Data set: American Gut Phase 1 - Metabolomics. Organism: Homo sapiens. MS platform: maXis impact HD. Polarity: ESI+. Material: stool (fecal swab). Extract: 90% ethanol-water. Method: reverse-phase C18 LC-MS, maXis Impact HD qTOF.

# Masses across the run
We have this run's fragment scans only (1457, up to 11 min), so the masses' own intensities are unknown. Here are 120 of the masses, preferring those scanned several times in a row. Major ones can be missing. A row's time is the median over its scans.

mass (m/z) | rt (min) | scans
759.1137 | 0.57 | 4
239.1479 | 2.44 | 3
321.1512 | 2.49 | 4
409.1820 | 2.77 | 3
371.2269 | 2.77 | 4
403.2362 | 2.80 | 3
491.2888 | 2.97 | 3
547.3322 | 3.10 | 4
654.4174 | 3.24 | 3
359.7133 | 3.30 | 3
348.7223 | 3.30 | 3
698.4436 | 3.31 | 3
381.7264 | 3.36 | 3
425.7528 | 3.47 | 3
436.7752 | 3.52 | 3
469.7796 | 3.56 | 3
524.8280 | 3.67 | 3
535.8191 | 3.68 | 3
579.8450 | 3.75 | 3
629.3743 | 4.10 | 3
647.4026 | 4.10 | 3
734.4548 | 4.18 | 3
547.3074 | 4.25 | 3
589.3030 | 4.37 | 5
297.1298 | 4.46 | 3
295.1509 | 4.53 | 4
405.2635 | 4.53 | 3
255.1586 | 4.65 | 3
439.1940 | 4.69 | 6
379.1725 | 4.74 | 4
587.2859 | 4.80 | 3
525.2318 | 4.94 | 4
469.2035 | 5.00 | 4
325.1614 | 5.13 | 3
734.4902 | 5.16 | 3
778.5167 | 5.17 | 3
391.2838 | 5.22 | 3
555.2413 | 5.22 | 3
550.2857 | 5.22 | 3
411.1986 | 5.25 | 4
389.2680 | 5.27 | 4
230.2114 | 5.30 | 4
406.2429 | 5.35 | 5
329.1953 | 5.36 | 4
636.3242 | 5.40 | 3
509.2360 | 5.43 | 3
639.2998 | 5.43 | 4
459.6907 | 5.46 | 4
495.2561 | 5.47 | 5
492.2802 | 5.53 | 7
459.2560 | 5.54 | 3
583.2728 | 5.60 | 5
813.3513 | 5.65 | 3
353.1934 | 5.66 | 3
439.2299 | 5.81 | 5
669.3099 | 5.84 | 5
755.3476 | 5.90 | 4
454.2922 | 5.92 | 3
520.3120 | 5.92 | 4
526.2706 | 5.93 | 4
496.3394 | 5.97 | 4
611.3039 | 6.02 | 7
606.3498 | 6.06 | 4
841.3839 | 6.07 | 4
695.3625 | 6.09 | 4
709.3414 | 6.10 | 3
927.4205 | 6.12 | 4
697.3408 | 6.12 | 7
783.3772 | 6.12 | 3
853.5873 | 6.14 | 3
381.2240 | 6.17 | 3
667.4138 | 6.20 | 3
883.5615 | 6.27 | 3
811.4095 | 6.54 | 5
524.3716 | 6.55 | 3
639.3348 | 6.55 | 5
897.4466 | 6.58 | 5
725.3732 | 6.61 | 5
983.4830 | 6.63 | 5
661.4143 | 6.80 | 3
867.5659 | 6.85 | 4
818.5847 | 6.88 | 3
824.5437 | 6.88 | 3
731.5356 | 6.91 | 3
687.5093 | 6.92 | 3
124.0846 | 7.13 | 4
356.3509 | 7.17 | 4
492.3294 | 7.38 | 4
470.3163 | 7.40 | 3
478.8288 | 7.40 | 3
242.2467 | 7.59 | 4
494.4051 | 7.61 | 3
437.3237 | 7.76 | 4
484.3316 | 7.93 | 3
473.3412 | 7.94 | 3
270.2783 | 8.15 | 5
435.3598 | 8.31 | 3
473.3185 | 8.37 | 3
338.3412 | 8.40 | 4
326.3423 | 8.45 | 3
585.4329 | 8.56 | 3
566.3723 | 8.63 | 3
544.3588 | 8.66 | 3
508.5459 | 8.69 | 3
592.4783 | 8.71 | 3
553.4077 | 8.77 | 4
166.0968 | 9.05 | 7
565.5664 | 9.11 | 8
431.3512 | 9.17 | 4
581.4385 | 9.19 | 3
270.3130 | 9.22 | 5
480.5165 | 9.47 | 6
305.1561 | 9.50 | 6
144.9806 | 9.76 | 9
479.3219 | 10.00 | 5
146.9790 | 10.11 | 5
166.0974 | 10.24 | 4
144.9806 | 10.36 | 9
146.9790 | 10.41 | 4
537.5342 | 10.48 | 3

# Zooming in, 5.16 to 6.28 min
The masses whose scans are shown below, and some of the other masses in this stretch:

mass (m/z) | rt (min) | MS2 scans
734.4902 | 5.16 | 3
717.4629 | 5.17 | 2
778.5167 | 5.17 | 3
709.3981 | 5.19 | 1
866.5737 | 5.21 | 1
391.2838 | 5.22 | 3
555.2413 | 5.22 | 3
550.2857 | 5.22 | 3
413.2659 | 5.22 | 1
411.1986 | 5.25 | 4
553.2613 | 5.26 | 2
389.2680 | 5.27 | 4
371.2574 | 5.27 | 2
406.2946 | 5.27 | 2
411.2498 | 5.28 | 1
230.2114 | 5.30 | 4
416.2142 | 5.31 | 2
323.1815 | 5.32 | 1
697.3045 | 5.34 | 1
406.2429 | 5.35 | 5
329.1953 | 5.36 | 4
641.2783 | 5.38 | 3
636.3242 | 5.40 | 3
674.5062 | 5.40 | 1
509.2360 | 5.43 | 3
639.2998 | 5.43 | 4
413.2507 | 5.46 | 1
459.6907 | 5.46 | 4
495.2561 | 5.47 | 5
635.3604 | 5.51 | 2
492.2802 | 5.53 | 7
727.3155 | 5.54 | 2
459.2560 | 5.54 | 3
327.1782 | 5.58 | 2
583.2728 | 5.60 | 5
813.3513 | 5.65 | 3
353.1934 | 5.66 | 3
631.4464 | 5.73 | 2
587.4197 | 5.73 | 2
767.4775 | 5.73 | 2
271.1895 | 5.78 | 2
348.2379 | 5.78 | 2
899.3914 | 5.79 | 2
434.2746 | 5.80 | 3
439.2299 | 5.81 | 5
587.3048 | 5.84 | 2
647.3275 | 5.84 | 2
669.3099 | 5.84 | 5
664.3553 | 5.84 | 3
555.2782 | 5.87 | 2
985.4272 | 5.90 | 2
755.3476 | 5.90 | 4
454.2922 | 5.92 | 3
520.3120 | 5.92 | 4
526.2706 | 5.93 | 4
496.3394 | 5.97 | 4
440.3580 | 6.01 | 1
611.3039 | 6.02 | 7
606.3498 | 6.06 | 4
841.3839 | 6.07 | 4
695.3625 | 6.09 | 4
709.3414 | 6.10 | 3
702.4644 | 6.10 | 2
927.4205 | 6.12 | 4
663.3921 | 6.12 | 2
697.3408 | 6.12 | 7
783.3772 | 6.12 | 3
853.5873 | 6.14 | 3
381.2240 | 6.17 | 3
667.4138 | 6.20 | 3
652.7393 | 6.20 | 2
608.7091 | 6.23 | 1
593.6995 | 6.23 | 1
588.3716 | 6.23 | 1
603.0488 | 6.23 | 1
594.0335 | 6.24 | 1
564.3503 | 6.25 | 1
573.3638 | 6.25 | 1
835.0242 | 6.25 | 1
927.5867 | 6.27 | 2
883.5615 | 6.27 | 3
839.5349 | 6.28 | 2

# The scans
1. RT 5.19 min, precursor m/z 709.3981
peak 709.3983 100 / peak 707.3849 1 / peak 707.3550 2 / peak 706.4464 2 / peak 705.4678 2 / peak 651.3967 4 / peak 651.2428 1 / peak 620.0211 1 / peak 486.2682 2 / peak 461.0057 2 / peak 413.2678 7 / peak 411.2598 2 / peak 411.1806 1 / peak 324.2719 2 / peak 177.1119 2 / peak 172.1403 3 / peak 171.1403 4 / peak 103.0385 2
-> Ion formula probably C32H62NaO15+. Another ion of the same compound would help confirm this.

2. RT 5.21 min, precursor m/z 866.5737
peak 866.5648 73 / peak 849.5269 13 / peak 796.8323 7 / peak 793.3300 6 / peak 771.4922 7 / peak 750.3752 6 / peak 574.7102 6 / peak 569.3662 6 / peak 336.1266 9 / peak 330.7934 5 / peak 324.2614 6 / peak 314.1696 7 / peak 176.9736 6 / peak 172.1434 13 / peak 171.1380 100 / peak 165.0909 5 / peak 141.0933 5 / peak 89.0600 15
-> Ion formula probably C40H84NO18+. This scan alone may not settle the call. (p = 0.61).
Structure candidates for C40H80O18 [M+NH4]+, most likely first:
- CCCCCCCC(=O)OCCOCCOCCOCCOCCOCCOCCOCCOCCOCCOCCOCCOCCOCCOCCOCCO 38%
- something else 62%

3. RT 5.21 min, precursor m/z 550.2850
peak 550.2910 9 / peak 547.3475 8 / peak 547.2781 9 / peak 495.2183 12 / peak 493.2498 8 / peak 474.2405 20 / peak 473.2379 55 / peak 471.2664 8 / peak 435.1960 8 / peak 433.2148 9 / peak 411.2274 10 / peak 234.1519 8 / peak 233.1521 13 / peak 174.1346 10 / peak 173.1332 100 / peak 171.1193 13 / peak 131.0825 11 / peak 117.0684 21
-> Ion formula probably C25H44NO12+. This scan alone may not settle the call. (p = 0.81)

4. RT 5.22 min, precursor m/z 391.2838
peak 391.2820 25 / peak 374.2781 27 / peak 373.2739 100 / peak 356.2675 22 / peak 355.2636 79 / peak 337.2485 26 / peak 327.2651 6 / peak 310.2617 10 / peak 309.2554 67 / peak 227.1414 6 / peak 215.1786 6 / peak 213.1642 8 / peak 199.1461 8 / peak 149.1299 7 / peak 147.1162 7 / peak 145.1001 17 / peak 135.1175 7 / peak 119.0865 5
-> Tentative: 12-Ketolithocholic acid (C24H38O4, [M+H]+), CC(CCC(=O)O)C1CCC2C3CCC4CC(O)CCC4(C)C3CC(=O)C12C, or a close isomer.

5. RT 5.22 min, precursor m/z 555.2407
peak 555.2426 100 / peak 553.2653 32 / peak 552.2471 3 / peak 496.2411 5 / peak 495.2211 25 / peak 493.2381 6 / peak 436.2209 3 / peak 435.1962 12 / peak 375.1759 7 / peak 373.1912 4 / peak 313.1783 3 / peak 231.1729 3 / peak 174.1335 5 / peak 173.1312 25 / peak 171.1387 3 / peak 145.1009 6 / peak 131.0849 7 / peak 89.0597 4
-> Precursor loses C2H4O2 to 495.2211, C6H12O6 to 375.1759. Ion formula probably C25H40NaO12+. This scan alone may not settle the call. (p = 0.79)

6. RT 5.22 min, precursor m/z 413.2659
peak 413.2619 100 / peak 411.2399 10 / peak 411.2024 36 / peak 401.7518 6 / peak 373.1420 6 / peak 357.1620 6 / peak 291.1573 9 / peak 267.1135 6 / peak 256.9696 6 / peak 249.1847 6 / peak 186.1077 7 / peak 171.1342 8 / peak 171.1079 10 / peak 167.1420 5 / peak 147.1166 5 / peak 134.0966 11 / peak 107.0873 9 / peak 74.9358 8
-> Elutes with scan 4, and the two masses fit one molecule, C24H38O4, as [M+H]+ there and [M+Na]+ here. Going by this scan only: Low-mass fragments fit 147.1166 C11H15+, 134.0966 C9H12N+.

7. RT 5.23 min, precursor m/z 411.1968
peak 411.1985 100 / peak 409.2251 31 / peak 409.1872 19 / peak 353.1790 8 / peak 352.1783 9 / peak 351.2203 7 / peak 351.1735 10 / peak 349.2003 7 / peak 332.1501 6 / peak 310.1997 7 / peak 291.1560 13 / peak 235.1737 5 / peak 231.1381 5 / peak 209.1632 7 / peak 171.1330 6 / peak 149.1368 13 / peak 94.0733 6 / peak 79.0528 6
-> Precursor loses C2H4O2 to 351.1735. Ion formula C19H32NaO8+; adduct and structure open. This scan alone may not settle the call.

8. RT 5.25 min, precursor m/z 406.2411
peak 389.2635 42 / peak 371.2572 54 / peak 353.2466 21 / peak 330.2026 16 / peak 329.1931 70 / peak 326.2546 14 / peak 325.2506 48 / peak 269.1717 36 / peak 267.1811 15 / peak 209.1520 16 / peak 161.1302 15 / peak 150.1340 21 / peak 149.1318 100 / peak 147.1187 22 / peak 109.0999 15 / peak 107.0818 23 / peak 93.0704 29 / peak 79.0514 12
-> Likely formula C19H32O8 ([M+NH4]+, ion C19H36NO8+). Much of the strong signal is not assigned to this ion.

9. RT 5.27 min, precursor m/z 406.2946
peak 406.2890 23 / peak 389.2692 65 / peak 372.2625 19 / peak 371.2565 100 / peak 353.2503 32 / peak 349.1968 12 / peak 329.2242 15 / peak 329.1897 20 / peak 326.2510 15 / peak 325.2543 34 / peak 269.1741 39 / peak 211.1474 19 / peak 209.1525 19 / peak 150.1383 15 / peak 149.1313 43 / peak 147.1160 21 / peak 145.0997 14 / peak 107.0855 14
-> Precursor loses H2O + NH3 to 371.2565. Ion formula C24H40NO4+; adduct and structure open. This scan alone may not settle the call. (p = 0.95).
Structure candidates for C24H36O4 [M+NH4]+, most likely first:
- 3,12-Diketocholanic acid, CC(CCC(=O)O)C1CCC2C3CCC4CC(=O)CCC4(C)C3CC(=O)C12C 20%
- 7alpha-hydroxy-3-oxochol-4-en-24-oate, CC(CCC(=O)O)C1CCC2C3C(O)CC4=CC(=O)CCC4(C)C3CCC12C 5%
- 3,7-Diketocholanic acid, CC(CCC(=O)O)C1CCC2C3C(=O)CC4CC(=O)CCC4(C)C3CCC12C 5%
- something else 70%

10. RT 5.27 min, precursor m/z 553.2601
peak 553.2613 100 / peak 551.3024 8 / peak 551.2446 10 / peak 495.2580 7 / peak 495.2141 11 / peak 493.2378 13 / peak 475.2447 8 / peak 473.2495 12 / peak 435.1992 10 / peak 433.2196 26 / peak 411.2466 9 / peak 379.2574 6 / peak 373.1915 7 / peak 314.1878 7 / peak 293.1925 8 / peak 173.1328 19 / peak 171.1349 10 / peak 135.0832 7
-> Precursor loses C2H4O2 to 493.2378. Ion formula C26H42NaO11+; adduct and structure open. This scan alone may not settle the call.

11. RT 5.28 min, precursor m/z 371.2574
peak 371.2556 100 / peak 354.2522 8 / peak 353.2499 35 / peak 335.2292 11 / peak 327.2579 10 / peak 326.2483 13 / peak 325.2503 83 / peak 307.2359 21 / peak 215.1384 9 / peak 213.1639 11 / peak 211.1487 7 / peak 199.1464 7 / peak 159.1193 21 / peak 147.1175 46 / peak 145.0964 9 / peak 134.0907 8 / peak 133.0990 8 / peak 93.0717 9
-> Precursor loses CH2O2 to 325.2503. Fragments: 325.2503 C23H33O+, 213.1639 C16H21+, 211.1487 C16H19+, 147.1175 C11H15+. Ion formula C24H35O3+; adduct and structure open.

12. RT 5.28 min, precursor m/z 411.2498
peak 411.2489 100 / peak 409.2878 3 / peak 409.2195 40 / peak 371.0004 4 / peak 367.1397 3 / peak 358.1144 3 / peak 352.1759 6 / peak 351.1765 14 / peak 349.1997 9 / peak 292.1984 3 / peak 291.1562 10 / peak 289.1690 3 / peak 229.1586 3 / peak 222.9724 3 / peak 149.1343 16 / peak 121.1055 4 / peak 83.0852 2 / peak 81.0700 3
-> Ion formula probably C24H36NaO4+. This scan alone may not settle the call.

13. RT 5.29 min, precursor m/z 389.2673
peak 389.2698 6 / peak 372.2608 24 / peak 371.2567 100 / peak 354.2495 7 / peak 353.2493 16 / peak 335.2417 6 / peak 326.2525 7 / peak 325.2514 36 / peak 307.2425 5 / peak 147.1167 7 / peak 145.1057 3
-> Precursor loses H2O to 371.2567, CH2O2 + H2O to 325.2514. Likely formula C24H36O4 ([M+H]+, ion C24H37O4+). This scan alone may not settle the call. (p = 0.76).
Structure candidates for C24H36O4 [M+H]+, most likely first:
- 3,12-Diketocholanic acid, CC(CCC(=O)O)C1CCC2C3CCC4CC(=O)CCC4(C)C3CC(=O)C12C 23%
- 9(11),(5beta)-Cholenic acid-3alpha-ol-12-one, CC(CCC(=O)O)C1CCC2C3CCC4CC(O)CCC4(C)C3=CC(=O)C12C 6%
- 3beta-Hydroxy-7-oxochol-5-en-24-oic Acid, CC(CCC(=O)O)C1CCC2C3C(=O)C=C4CC(O)CCC4(C)C3CCC12C 6%
- 3alpha-Hydroxy-15-oxo-5beta-chol-8-en-24-oic Acid, CC(CCC(=O)O)C1CC(=O)C2C3=C(CCC21C)C1(C)CCC(O)CC1CC3 4%
- something else 61%

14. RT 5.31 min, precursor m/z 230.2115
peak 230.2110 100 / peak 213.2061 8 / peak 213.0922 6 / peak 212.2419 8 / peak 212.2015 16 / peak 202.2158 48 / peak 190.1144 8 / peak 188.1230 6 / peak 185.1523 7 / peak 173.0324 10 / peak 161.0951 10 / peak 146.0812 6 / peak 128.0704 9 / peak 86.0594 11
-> Precursor loses H2O to 212.2015, CO to 202.2158, C2H7N to 185.1523. Ion formula probably C13H28NO2+. (p = 0.89).
Structure candidates for C13H27NO2 [M+H]+, most likely first:
- 3-hydroxy-N-nonylbutanamide, CCCCCCCCCNC(=O)CC(C)O 6%
- N-(2-hydroxypropyl)decanamide, CCCCCCCCCC(=O)NCC(C)O 4%
- 5-hydroxy-N-methyldodecanamide, CCCCCCCC(O)CCCC(=O)NC 3%
- CCCCCCC(O)CC(=O)NCC(C)C (in silico) 3%
- something else 84%

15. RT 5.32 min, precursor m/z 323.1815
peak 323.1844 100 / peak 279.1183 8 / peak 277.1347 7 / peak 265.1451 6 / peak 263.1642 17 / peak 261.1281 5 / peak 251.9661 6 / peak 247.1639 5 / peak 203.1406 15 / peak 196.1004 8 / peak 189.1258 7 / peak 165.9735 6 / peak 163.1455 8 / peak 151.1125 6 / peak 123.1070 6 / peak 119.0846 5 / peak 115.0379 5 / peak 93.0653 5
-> Ion formula probably C16H28NaO5+. This scan alone may not settle the call.

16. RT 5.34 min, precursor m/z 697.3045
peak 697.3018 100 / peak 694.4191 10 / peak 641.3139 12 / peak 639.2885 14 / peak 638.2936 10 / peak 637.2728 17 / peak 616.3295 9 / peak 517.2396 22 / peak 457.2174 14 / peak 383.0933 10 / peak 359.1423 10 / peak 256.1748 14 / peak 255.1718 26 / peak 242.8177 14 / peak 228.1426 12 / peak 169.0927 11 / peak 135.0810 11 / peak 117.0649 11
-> Precursor loses C6H12O6 to 517.2396. Ion formula probably C32H50NaO15+. This scan alone may not settle the call.

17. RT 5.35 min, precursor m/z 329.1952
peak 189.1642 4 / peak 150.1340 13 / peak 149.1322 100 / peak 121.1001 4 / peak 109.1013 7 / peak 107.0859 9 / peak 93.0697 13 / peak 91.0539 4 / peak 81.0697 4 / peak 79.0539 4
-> Precursor loses C6H12O6 to 149.1322. Likely formula C17H28O6 ([M+H]+, ion C17H29O6+). (p = 0.87) Class: Carboxylic acids and derivatives.

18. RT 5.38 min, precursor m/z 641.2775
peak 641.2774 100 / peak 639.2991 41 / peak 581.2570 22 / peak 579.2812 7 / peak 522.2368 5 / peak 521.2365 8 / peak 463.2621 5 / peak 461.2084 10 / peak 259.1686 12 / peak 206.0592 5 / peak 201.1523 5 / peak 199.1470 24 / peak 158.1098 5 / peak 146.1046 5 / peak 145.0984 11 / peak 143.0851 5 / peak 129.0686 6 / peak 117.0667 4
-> Precursor loses C2H4O2 to 581.2570. Ion formula probably C29H46NaO14+. This scan alone may not settle the call. (p = 0.60)

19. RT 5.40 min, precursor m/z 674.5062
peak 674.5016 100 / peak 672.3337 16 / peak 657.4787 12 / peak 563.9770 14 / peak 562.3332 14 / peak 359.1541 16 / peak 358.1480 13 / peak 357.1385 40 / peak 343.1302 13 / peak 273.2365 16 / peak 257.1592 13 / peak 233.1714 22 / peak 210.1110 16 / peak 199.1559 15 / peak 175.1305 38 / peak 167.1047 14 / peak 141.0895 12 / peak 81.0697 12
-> Precursor loses NH3 to 657.4787. Ion formula probably C33H72NO12+. This scan alone may not settle the call.

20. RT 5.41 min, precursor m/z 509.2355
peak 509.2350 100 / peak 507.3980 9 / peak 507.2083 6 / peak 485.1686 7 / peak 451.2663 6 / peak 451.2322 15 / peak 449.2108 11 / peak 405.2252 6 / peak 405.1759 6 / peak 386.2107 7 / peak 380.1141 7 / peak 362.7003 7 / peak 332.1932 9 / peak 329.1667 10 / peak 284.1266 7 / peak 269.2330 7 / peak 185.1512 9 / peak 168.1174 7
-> Ion formula probably C24H38NaO10+. This scan alone may not settle the call.

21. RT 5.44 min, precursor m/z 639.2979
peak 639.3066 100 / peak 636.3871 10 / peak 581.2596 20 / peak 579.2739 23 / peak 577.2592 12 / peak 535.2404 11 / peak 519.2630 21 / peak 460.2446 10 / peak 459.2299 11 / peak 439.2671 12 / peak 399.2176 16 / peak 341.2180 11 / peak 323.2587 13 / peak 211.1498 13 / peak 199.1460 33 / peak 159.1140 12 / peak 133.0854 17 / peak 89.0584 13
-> Precursor loses C2H4O2 to 579.2739.

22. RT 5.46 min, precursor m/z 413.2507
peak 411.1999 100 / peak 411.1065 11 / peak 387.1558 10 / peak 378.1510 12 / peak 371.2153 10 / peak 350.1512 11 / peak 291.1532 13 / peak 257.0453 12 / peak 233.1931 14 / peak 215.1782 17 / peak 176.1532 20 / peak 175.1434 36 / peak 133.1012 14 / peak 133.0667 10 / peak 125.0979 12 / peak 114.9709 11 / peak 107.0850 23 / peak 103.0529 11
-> Ion formula C22H37O7+; adduct and structure open. This scan alone may not settle the call. Much of the strong signal is not assigned to this ion.

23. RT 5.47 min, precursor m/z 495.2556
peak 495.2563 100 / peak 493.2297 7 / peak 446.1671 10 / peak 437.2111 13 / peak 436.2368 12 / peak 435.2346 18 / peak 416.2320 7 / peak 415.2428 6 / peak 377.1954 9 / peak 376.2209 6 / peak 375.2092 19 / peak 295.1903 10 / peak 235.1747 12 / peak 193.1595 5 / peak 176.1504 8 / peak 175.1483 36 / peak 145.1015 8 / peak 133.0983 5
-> Precursor loses C2H4O2 to 435.2346. Ion formula probably C27H37F2O6+. (p = 0.58).
Structure candidates for C27H36F2O6 [M+H]+, most likely first:
- CC(F)(F)C(=O)OC1C2CC3CC1CC(C(=O)OCC1COC4(O1)C1CC5CC(C1)CC4C5)(C3)C2 15%
- something else 85%

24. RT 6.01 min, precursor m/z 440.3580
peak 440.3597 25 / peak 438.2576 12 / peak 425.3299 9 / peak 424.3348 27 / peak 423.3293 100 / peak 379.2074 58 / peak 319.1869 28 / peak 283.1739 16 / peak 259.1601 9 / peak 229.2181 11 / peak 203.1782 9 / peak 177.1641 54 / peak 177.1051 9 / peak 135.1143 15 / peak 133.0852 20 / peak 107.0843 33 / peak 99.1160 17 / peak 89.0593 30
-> Precursor loses NH3 to 423.3293. Ion formula probably C22H50NO7+. This scan alone may not settle the call. (p = 0.73).
Structure candidates for C22H46O7 [M+NH4]+, most likely first:
- CCCCCCCCCCOCCOCCOCCOCCOCCOCCO 27%
- something else 73%

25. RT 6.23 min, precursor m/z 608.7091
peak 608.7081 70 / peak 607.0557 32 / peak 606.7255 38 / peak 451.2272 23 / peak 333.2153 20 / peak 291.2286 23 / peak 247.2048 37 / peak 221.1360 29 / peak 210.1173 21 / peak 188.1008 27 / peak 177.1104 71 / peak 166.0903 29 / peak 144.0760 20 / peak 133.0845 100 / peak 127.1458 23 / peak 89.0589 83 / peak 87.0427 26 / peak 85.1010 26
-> Low-mass fragments fit 144.0760 C5H10N3O2+, 89.0589 C4H9O2+, 85.1010 C6H13+. Possible markers: 89.0589 (polyethylene glycol unit).

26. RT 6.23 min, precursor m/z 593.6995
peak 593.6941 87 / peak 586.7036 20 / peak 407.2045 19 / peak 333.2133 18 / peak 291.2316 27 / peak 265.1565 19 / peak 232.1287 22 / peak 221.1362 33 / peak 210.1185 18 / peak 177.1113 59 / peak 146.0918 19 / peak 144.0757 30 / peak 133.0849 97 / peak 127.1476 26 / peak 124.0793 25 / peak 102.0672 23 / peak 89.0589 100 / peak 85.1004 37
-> Low-mass fragments fit 146.0918 C5H12N3O2+, 144.0757 C5H10N3O2+, 127.1476 C9H19+, 89.0589 C4H9O2+, 85.1004 C6H13+. Possible markers: 89.0589 (polyethylene glycol unit).

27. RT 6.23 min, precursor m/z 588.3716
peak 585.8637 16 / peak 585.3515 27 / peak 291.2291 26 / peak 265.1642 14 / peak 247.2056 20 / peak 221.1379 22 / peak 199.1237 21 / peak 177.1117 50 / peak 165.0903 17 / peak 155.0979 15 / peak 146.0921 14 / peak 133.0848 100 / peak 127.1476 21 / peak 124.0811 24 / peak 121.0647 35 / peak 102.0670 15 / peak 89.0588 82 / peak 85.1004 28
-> Low-mass fragments fit 127.1476 C9H19+, 89.0588 C4H9O2+, 85.1004 C6H13+. Possible markers: 89.0588 (polyethylene glycol unit).

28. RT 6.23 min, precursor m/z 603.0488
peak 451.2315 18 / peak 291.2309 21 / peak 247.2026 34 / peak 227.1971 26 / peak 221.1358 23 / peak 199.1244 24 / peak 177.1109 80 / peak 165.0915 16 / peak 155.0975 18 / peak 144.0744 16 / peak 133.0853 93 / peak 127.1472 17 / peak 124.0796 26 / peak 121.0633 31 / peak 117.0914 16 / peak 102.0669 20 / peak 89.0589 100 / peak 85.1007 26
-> Low-mass fragments fit 165.0915 C10H13O2+, 127.1472 C9H19+, 117.0914 C6H13O2+, 89.0589 C4H9O2+, 85.1007 C6H13+. Possible markers: 89.0589 (polyethylene glycol unit).

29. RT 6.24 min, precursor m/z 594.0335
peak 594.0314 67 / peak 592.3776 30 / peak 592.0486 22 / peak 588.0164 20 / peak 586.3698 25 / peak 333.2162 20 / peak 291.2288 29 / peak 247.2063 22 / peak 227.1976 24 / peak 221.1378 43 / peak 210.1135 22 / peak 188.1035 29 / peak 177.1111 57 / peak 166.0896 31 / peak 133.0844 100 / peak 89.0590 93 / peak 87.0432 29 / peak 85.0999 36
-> Low-mass fragments fit 89.0590 C4H9O2+, 87.0432 C4H7O2+. Possible markers: 89.0590 (polyethylene glycol unit).

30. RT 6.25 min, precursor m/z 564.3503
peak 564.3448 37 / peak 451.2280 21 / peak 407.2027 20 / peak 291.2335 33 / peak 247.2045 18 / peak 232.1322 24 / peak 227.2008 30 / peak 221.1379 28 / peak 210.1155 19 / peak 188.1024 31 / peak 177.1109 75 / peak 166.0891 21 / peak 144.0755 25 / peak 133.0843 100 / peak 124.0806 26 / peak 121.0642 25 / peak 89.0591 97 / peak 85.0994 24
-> Low-mass fragments fit 89.0591 C4H9O2+. Possible markers: 89.0591 (polyethylene glycol unit).

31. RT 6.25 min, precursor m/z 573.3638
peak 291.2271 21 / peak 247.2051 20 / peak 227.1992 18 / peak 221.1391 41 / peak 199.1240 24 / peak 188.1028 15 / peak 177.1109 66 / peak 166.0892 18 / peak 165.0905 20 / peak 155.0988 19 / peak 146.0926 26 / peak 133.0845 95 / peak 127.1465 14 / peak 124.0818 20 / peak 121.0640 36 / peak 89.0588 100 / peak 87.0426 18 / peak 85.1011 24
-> Likely formula C30H52O10 ([M+H]+, ion C30H53O10+). (p = 0.84)

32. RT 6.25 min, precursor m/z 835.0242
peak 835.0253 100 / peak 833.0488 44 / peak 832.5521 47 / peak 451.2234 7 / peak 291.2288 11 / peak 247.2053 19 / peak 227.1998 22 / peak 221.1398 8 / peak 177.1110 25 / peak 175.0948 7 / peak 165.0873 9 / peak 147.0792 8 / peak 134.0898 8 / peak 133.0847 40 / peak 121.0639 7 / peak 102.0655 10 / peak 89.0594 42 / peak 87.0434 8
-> Low-mass fragments fit 102.0655 C3H8N3O+, 89.0594 C4H9O2+, 87.0434 C4H7O2+. Possible markers: 89.0594 (polyethylene glycol unit).

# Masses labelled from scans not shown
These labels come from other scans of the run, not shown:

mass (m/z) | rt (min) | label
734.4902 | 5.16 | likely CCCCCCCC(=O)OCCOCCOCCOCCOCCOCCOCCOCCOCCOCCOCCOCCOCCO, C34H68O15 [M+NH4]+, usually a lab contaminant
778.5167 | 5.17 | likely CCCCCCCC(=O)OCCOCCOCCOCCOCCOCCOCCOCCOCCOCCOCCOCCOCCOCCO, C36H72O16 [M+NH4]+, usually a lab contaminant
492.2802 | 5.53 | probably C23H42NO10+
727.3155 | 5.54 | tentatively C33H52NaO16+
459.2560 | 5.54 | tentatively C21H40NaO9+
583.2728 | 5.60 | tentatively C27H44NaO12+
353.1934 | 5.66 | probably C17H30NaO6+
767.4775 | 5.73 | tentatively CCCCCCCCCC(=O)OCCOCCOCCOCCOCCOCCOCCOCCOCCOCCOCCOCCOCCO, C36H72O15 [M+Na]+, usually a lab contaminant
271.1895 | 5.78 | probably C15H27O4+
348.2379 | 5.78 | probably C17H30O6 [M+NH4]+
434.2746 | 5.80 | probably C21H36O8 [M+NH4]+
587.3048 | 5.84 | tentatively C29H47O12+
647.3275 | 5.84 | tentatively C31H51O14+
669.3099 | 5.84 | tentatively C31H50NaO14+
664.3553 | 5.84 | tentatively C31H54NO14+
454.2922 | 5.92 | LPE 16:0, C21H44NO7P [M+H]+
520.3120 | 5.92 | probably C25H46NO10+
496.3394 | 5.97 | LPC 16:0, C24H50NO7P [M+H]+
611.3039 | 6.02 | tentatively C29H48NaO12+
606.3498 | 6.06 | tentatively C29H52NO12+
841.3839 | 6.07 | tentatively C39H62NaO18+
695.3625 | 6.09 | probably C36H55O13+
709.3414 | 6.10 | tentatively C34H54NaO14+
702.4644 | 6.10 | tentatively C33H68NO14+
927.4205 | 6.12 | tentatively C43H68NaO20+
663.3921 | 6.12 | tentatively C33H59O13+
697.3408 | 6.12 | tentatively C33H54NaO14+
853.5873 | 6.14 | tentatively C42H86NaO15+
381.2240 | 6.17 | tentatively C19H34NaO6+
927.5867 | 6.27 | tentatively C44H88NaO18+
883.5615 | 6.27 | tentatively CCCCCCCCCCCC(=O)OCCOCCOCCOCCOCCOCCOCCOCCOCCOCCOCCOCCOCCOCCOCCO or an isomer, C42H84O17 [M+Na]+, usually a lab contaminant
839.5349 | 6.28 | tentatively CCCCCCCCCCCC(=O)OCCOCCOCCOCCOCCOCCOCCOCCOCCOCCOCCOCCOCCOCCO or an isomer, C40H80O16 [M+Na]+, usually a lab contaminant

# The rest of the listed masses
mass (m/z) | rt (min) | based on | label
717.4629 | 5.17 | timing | probably [M+H]+ of the molecule that gives 734.4902 (C34H68O15), usually a lab contaminant
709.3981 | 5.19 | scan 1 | tentatively C32H62NaO15+
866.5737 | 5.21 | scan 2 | tentatively C40H84NO18+
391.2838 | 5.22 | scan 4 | tentatively 12-Ketolithocholic acid or an isomer, C24H38O4 [M+H]+
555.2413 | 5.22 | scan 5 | tentatively C25H40NaO12+
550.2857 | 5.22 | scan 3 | tentatively C25H44NO12+
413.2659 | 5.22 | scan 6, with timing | probably [M+Na]+ of the molecule that gives 391.2838 (tentatively 12-Ketolithocholic acid or an isomer)
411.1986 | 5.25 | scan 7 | probably C19H32NaO8+
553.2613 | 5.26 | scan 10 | probably C26H42NaO11+
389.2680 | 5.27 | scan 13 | probably C24H36O4 [M+H]+
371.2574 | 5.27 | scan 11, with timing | probably [M+H-H2O]+ of the molecule that gives 389.2680 (C24H36O4)
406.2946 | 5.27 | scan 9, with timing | probably [M+NH4]+ of the molecule that gives 389.2680 (C24H36O4)
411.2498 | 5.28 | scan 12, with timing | probably [M+Na]+ of the molecule that gives 389.2680 (C24H36O4)
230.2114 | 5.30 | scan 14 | tentatively C13H28NO2+
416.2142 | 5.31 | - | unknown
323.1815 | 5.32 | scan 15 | tentatively C16H28NaO5+
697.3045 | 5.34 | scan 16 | tentatively C32H50NaO15+
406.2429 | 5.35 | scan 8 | probably C19H32O8 [M+NH4]+ (the spectrum may be mixed)
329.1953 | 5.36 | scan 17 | probably C17H28O6 [M+H]+
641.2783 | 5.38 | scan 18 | tentatively C29H46NaO14+
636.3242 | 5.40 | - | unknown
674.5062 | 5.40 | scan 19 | tentatively C33H72NO12+
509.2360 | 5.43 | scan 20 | tentatively C24H38NaO10+
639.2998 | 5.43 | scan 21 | unknown
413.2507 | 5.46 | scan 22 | probably C22H37O7+ (the spectrum may be mixed)
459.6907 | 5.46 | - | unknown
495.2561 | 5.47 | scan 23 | tentatively C27H37F2O6+
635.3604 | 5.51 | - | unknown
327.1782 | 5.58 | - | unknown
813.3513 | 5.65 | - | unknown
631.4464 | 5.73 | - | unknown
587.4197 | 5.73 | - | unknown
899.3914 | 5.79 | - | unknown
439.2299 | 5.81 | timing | probably [M+Na]+ of the molecule that gives 434.2746 (C21H36O8)
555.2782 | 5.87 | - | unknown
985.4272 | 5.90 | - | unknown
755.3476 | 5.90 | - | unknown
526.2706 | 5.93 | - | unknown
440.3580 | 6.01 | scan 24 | tentatively C22H50NO7+
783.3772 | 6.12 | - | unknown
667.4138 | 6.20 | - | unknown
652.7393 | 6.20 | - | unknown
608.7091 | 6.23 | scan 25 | unknown
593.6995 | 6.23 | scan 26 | unknown
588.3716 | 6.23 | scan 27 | unknown
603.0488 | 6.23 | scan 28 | unknown
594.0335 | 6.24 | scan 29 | unknown
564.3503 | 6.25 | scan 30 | unknown
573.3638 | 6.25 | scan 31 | probably C30H52O10 [M+H]+
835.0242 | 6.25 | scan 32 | unknown

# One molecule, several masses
- At 5.16 min, 2 masses probably come from one molecule, likely CCCCCCCC(=O)OCCOCCOCCOCCOCCOCCOCCOCCOCCOCCOCCOCCOCCO (C34H68O15), usually a lab contaminant: 734.4902 [M+NH4]+ and 717.4629 [M+H]+.
- At 5.22 min, 2 masses probably come from one molecule, tentatively 12-Ketolithocholic acid or an isomer (C24H38O4): 391.2838 [M+H]+ and 413.2659 [M+Na]+.
- At 5.27 min, 4 masses probably come from one molecule, C24H36O4: 389.2680 [M+H]+, 411.2498 [M+Na]+, 406.2946 [M+NH4]+ and 371.2574 [M+H-H2O]+.
- At 5.80 min, 2 masses probably come from one molecule, C21H36O8: 434.2746 [M+NH4]+ and 439.2299 [M+Na]+.